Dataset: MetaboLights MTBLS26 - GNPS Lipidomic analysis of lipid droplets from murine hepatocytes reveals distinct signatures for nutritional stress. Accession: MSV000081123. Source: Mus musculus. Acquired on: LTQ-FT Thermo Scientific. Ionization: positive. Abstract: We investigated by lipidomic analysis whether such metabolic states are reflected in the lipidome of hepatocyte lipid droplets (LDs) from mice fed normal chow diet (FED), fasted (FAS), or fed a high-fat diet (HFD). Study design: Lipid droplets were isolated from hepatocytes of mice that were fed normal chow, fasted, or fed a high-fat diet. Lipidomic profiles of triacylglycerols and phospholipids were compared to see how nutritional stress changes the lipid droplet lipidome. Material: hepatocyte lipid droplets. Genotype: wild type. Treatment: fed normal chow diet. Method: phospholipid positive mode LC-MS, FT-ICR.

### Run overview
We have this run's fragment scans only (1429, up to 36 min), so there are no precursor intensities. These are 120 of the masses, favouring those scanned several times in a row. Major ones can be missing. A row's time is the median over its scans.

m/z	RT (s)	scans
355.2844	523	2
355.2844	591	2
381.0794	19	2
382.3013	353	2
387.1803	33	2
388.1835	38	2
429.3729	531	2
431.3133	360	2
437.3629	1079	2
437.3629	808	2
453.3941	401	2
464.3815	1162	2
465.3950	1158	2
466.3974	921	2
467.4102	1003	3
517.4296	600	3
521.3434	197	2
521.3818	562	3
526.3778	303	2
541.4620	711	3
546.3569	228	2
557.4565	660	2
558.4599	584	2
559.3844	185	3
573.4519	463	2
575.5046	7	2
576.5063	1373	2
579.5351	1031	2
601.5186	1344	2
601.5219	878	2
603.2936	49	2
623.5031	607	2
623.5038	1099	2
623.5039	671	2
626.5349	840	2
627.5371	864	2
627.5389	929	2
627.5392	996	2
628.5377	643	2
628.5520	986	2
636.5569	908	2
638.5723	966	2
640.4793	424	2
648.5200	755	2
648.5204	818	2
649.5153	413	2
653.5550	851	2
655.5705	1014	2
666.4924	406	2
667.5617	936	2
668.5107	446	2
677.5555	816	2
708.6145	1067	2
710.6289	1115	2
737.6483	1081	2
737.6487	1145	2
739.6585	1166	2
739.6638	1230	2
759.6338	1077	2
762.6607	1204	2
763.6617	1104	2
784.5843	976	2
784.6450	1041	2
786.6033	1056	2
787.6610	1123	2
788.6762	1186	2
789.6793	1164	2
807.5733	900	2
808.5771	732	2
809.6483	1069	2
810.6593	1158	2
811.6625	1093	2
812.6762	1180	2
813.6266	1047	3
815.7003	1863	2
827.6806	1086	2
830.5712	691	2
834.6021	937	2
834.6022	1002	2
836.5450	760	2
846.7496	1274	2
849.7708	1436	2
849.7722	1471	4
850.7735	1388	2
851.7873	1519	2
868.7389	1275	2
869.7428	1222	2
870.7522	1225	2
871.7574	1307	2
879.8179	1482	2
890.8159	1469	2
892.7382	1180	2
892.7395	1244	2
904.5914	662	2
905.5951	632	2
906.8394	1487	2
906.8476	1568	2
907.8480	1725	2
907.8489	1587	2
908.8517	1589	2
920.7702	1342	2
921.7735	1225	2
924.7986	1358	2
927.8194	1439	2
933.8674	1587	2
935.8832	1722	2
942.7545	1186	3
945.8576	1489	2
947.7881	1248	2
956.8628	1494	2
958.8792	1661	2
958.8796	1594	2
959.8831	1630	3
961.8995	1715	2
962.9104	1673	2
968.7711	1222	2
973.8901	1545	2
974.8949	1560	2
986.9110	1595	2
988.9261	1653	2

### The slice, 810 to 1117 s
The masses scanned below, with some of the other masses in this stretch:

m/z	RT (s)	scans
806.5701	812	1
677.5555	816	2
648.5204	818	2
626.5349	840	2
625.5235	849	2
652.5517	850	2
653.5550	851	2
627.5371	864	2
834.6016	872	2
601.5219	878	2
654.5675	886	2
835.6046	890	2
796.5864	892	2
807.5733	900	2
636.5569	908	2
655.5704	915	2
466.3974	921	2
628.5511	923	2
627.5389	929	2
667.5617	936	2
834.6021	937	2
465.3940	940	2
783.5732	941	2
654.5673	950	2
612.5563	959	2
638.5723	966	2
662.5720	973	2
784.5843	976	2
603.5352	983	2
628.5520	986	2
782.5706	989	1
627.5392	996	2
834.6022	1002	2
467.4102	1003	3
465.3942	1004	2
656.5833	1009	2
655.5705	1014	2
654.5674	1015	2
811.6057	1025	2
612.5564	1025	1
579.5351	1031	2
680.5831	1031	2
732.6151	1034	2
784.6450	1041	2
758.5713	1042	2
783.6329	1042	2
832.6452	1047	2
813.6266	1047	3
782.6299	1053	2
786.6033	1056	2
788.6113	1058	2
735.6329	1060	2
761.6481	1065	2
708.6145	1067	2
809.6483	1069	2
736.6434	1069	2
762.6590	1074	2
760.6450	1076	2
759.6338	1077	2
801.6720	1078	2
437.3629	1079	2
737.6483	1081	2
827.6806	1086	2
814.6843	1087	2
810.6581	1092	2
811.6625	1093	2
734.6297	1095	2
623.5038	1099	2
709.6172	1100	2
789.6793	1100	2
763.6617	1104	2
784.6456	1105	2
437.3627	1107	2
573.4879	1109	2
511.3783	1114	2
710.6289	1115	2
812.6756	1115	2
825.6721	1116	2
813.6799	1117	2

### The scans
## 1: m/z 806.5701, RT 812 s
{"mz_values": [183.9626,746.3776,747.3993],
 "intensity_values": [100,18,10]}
Best ion formula, uncertain: C46H81NO8P+. (p = 0.71).
Assigned peaks:
m/z 183.9626 C2H3NO7P+

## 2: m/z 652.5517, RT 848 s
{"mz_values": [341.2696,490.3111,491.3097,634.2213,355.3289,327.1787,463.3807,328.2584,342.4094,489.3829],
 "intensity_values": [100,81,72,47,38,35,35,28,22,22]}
Best ion formula, uncertain: C39H74NO6+. Some main peaks are unassigned, so the spectrum may be mixed.

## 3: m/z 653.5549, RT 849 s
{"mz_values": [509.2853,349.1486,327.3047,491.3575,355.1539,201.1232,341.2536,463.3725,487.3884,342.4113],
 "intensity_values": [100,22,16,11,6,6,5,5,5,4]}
Best ion formula, uncertain: C39H74NO6+. The selected precursor is its M+1 isotope peak.

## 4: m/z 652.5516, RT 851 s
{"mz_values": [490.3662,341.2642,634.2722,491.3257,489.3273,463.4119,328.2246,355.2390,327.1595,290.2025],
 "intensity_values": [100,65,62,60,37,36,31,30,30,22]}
Best ion formula, uncertain: C39H74NO6+. This scan alone may not settle the call. Some main peaks are unassigned, so the spectrum may be mixed.

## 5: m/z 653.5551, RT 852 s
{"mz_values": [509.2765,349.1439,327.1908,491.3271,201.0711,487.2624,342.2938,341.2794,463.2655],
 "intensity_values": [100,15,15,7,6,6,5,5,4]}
Best ion formula, uncertain: C39H74NO6+. The selected precursor is its M+1 isotope peak.

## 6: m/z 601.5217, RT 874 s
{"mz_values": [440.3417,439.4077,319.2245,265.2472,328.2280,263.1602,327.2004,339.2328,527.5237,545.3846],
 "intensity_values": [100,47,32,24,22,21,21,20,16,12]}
Best ion formula, uncertain: C39H69O4+. This scan alone may not settle the call. Some main peaks are unassigned, so the spectrum may be mixed.

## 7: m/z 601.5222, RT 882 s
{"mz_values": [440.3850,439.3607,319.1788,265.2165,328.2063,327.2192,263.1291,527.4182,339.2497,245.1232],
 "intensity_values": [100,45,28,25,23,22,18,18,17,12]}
Best ion formula, uncertain: C39H69O4+.
Assigned peaks:
m/z 263.1291 C15H19O4+
m/z 265.2165 C17H29O2+
m/z 339.2497 C20H35O4+

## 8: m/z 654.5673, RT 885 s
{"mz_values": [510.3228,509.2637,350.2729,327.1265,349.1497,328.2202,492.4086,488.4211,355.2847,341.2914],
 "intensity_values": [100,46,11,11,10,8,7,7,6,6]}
Best ion formula, uncertain: C39H76NO6+. Some main peaks are unassigned, so the spectrum may be mixed.

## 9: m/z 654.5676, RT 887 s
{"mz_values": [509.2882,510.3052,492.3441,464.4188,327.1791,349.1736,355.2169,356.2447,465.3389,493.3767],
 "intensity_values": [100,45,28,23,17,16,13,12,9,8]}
Best ion formula, uncertain: C39H76NO6+. Some main peaks are unassigned, so the spectrum may be mixed.

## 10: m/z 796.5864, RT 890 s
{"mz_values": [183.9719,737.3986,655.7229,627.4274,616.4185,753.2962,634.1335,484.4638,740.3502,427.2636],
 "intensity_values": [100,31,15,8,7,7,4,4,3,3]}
Best ion formula, uncertain: C45H83NO8P+. This ion alone may not settle the call. Some main peaks are unassigned, so the spectrum may be mixed.

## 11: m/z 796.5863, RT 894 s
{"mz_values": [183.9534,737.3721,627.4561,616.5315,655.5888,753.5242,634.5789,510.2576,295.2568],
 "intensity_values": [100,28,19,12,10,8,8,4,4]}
Best ion formula, uncertain: C45H83NO8P+. This ion alone may not settle the call. Some main peaks are unassigned, so the spectrum may be mixed.

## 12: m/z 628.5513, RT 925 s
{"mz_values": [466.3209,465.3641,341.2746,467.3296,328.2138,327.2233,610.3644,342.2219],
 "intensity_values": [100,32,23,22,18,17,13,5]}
Best ion formula, uncertain: C37H74NO6+. Some main peaks are unassigned, so the spectrum may be mixed.

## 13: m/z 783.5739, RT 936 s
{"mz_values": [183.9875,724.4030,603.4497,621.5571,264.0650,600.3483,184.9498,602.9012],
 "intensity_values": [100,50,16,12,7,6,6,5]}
Best ion formula, uncertain: C44H81NO8P+. The selected precursor is its M+1 isotope peak.

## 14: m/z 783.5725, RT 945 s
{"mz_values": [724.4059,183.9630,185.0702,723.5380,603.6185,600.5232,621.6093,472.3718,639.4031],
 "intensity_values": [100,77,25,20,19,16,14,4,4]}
Best ion formula, uncertain: C44H81NO8P+. The selected precursor is its M+1 isotope peak.

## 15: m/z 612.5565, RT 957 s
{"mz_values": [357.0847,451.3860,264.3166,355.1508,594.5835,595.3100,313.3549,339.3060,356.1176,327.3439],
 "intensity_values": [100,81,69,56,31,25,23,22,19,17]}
Best ion formula, uncertain: C37H74NO5+. Some main peaks are unassigned, so the spectrum may be mixed.

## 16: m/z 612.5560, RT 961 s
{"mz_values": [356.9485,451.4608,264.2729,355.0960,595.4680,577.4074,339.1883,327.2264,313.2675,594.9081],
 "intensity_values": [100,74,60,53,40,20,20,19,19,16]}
Best ion formula, uncertain: C37H74NO5+. Some main peaks are unassigned, so the spectrum may be mixed.

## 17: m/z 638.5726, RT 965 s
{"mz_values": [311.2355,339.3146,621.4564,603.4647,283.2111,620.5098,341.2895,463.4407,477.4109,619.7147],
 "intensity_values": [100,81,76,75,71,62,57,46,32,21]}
Best ion formula, uncertain: C39H76NO5+. This scan alone may not settle the call. Some main peaks are unassigned, so the spectrum may be mixed.

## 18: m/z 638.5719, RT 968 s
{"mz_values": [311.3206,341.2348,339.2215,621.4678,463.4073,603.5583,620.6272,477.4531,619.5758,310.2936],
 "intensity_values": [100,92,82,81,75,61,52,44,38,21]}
Best ion formula, uncertain: C39H76NO5+. This scan alone may not settle the call.

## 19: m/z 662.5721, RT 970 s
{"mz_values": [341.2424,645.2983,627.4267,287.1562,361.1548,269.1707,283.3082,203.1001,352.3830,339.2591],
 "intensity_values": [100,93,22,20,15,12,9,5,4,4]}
Best ion formula, uncertain: C41H76NO5+. This scan alone may not settle the call. Some main peaks are unassigned, so the spectrum may be mixed.

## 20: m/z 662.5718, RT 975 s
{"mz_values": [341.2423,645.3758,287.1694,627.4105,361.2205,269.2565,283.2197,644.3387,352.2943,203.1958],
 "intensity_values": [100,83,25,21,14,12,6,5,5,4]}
Best ion formula, uncertain: C41H76NO5+. This scan alone may not settle the call. Some main peaks are unassigned, so the spectrum may be mixed.

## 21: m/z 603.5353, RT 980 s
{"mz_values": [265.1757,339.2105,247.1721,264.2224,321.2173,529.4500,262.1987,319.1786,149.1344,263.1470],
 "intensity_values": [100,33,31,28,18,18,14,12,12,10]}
Best ion formula, uncertain: C39H71O4+. Some main peaks are unassigned, so the spectrum may be mixed.

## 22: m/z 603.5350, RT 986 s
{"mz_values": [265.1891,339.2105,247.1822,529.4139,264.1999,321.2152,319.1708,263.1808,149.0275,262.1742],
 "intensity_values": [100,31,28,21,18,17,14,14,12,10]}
Best ion formula, uncertain: C39H71O4+. This scan alone may not settle the call. Some main peaks are unassigned, so the spectrum may be mixed.

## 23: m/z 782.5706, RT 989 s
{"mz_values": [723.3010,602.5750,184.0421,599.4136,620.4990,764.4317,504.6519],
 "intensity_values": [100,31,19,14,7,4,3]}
Best ion formula, uncertain: C44H81NO8P+. Some main peaks are unassigned, so the spectrum may be mixed.

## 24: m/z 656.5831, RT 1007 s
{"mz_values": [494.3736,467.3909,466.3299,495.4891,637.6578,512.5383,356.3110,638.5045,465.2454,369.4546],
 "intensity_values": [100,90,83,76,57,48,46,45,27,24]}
Best ion formula, uncertain: C39H78NO6+. Some main peaks are unassigned, so the spectrum may be mixed.

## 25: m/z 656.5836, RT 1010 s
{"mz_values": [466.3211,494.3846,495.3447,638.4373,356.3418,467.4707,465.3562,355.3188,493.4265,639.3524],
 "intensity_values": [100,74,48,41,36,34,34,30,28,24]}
Best ion formula, uncertain: C39H78NO6+. Some main peaks are unassigned, so the spectrum may be mixed.

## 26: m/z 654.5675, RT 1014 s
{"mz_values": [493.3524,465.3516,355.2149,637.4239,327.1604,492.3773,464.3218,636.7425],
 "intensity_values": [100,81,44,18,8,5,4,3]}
Best ion formula, uncertain: C39H76NO6+. This scan alone may not settle the call. Some main peaks are unassigned, so the spectrum may be mixed.

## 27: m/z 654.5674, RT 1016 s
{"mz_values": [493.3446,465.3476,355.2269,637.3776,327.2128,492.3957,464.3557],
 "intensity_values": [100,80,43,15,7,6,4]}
Best ion formula, uncertain: C39H76NO6+. This scan alone may not settle the call. Some main peaks are unassigned, so the spectrum may be mixed.

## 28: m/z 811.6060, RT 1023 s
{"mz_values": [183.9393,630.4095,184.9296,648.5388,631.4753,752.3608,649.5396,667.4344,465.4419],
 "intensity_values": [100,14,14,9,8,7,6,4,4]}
Best ion formula, uncertain: C46H85NO8P+. The selected precursor is its M+1 isotope peak. (p = 0.52)

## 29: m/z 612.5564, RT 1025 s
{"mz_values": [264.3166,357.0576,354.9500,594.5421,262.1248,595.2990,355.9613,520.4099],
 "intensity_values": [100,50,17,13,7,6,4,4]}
Best ion formula, uncertain: C37H74NO5+. This scan alone may not settle the call. Some main peaks are unassigned, so the spectrum may be mixed.

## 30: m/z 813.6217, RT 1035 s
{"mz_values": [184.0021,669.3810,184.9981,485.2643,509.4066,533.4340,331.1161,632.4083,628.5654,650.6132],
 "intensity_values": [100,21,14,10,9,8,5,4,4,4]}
A weak lead: PC 38:3, C46H86NO8P, [M+H]+. The selected precursor is its M+1 isotope peak. (p = 0.54)

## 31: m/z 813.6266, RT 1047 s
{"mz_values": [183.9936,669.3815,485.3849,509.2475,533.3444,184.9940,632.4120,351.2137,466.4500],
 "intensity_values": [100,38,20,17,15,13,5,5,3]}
Best ion formula, uncertain: C46H87NO8P+. The selected precursor is its M+1 isotope peak. (p = 0.52)

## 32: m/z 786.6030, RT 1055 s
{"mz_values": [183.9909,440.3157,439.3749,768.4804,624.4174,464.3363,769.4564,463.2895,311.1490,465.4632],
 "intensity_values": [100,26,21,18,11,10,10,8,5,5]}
Best ion formula, uncertain: C44H85NO8P+. (p = 0.65).
Assigned peaks:
m/z 439.3749 C27H51O4+
m/z 440.3157 C21H47NO6P+
m/z 464.3363 C27H46NO5+
m/z 465.4632 C31H61O2+

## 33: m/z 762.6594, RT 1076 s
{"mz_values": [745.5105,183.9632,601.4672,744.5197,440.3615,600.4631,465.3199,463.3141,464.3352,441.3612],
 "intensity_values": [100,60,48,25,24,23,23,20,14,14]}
Best ion formula, uncertain: C47H88NO6+. Some main peaks are unassigned, so the spectrum may be mixed.

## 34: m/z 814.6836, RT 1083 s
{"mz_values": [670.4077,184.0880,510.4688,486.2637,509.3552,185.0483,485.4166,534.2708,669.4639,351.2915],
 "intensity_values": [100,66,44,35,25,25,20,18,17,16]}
Best ion formula, uncertain: C51H90NO6+. The selected precursor is its M+2 isotope peak.

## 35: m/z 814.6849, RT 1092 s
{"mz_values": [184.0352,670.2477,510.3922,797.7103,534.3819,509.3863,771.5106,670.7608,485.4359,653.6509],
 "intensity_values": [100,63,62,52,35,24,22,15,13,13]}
Best ion formula, uncertain: C51H90NO6+. The selected precursor is its M+2 isotope peak. (p = 0.58)

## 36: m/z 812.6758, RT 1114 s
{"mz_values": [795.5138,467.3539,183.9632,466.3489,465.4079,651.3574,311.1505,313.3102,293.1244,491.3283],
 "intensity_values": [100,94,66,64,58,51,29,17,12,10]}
Best ion formula, uncertain: C51H90NO6+. (p = 0.54).
Assigned peaks:
m/z 311.1505 C16H23O6+
m/z 313.3102 C20H41O2+
m/z 465.4079 C33H53O+
m/z 466.3489 C27H48NO5+
m/z 467.3539 C31H47O3+

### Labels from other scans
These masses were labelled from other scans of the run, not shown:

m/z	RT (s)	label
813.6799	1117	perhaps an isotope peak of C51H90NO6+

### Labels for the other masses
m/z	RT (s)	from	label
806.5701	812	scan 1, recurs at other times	tentatively C46H81NO8P+ (perhaps background, or a peak's tail)
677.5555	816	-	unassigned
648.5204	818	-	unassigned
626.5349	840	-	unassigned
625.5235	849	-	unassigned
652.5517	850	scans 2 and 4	tentatively C39H74NO6+ (the spectrum may be mixed)
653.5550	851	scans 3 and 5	perhaps an isotope peak of C39H74NO6+
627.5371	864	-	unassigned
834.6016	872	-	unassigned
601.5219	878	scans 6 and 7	tentatively C39H69O4+ (the spectrum may be mixed)
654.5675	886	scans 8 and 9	tentatively C39H76NO6+ (the spectrum may be mixed)
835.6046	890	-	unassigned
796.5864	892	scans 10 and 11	tentatively C45H83NO8P+ (the spectrum may be mixed)
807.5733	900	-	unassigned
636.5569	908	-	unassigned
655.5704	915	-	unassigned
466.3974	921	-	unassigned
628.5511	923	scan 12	tentatively C37H74NO6+ (the spectrum may be mixed)
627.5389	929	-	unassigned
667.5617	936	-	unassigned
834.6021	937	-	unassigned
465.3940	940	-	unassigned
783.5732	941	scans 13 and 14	perhaps an isotope peak of C44H81NO8P+
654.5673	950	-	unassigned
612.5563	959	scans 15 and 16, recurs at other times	tentatively C37H74NO5+ (the spectrum may be mixed) (perhaps background, or a peak's tail)
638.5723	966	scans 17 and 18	tentatively C39H76NO5+ (the spectrum may be mixed)
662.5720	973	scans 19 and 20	tentatively C41H76NO5+ (the spectrum may be mixed)
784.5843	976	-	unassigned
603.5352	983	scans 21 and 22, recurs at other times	tentatively C39H71O4+ (the spectrum may be mixed) (perhaps background, or a peak's tail)
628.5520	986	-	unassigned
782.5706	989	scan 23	tentatively C44H81NO8P+ (the spectrum may be mixed)
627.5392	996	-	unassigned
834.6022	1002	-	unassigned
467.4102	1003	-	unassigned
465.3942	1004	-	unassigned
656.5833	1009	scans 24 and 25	tentatively C39H78NO6+ (the spectrum may be mixed)
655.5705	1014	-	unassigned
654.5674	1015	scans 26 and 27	tentatively C39H76NO6+ (the spectrum may be mixed)
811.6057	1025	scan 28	perhaps an isotope peak of C46H85NO8P+
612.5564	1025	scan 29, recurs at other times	tentatively C37H74NO5+ (the spectrum may be mixed) (perhaps background, or a peak's tail)
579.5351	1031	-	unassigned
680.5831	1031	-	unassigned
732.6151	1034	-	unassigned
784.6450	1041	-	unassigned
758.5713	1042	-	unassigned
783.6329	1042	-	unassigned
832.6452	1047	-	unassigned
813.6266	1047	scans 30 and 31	perhaps an isotope peak of C46H87NO8P+
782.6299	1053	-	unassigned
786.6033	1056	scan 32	tentatively C44H85NO8P+
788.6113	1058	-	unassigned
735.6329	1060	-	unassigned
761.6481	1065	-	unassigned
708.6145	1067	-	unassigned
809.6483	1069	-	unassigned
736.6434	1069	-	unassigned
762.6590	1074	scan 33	tentatively C47H88NO6+ (the spectrum may be mixed)
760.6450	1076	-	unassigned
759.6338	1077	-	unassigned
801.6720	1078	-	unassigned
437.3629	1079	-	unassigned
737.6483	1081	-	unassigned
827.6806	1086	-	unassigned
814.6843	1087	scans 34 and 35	perhaps an isotope peak of C51H90NO6+
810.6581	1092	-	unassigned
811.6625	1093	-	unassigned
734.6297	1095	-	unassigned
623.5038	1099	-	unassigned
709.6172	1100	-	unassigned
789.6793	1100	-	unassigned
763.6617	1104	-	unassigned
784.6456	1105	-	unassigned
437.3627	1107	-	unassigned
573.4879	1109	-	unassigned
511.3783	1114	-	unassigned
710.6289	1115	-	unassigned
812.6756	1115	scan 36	tentatively C51H90NO6+
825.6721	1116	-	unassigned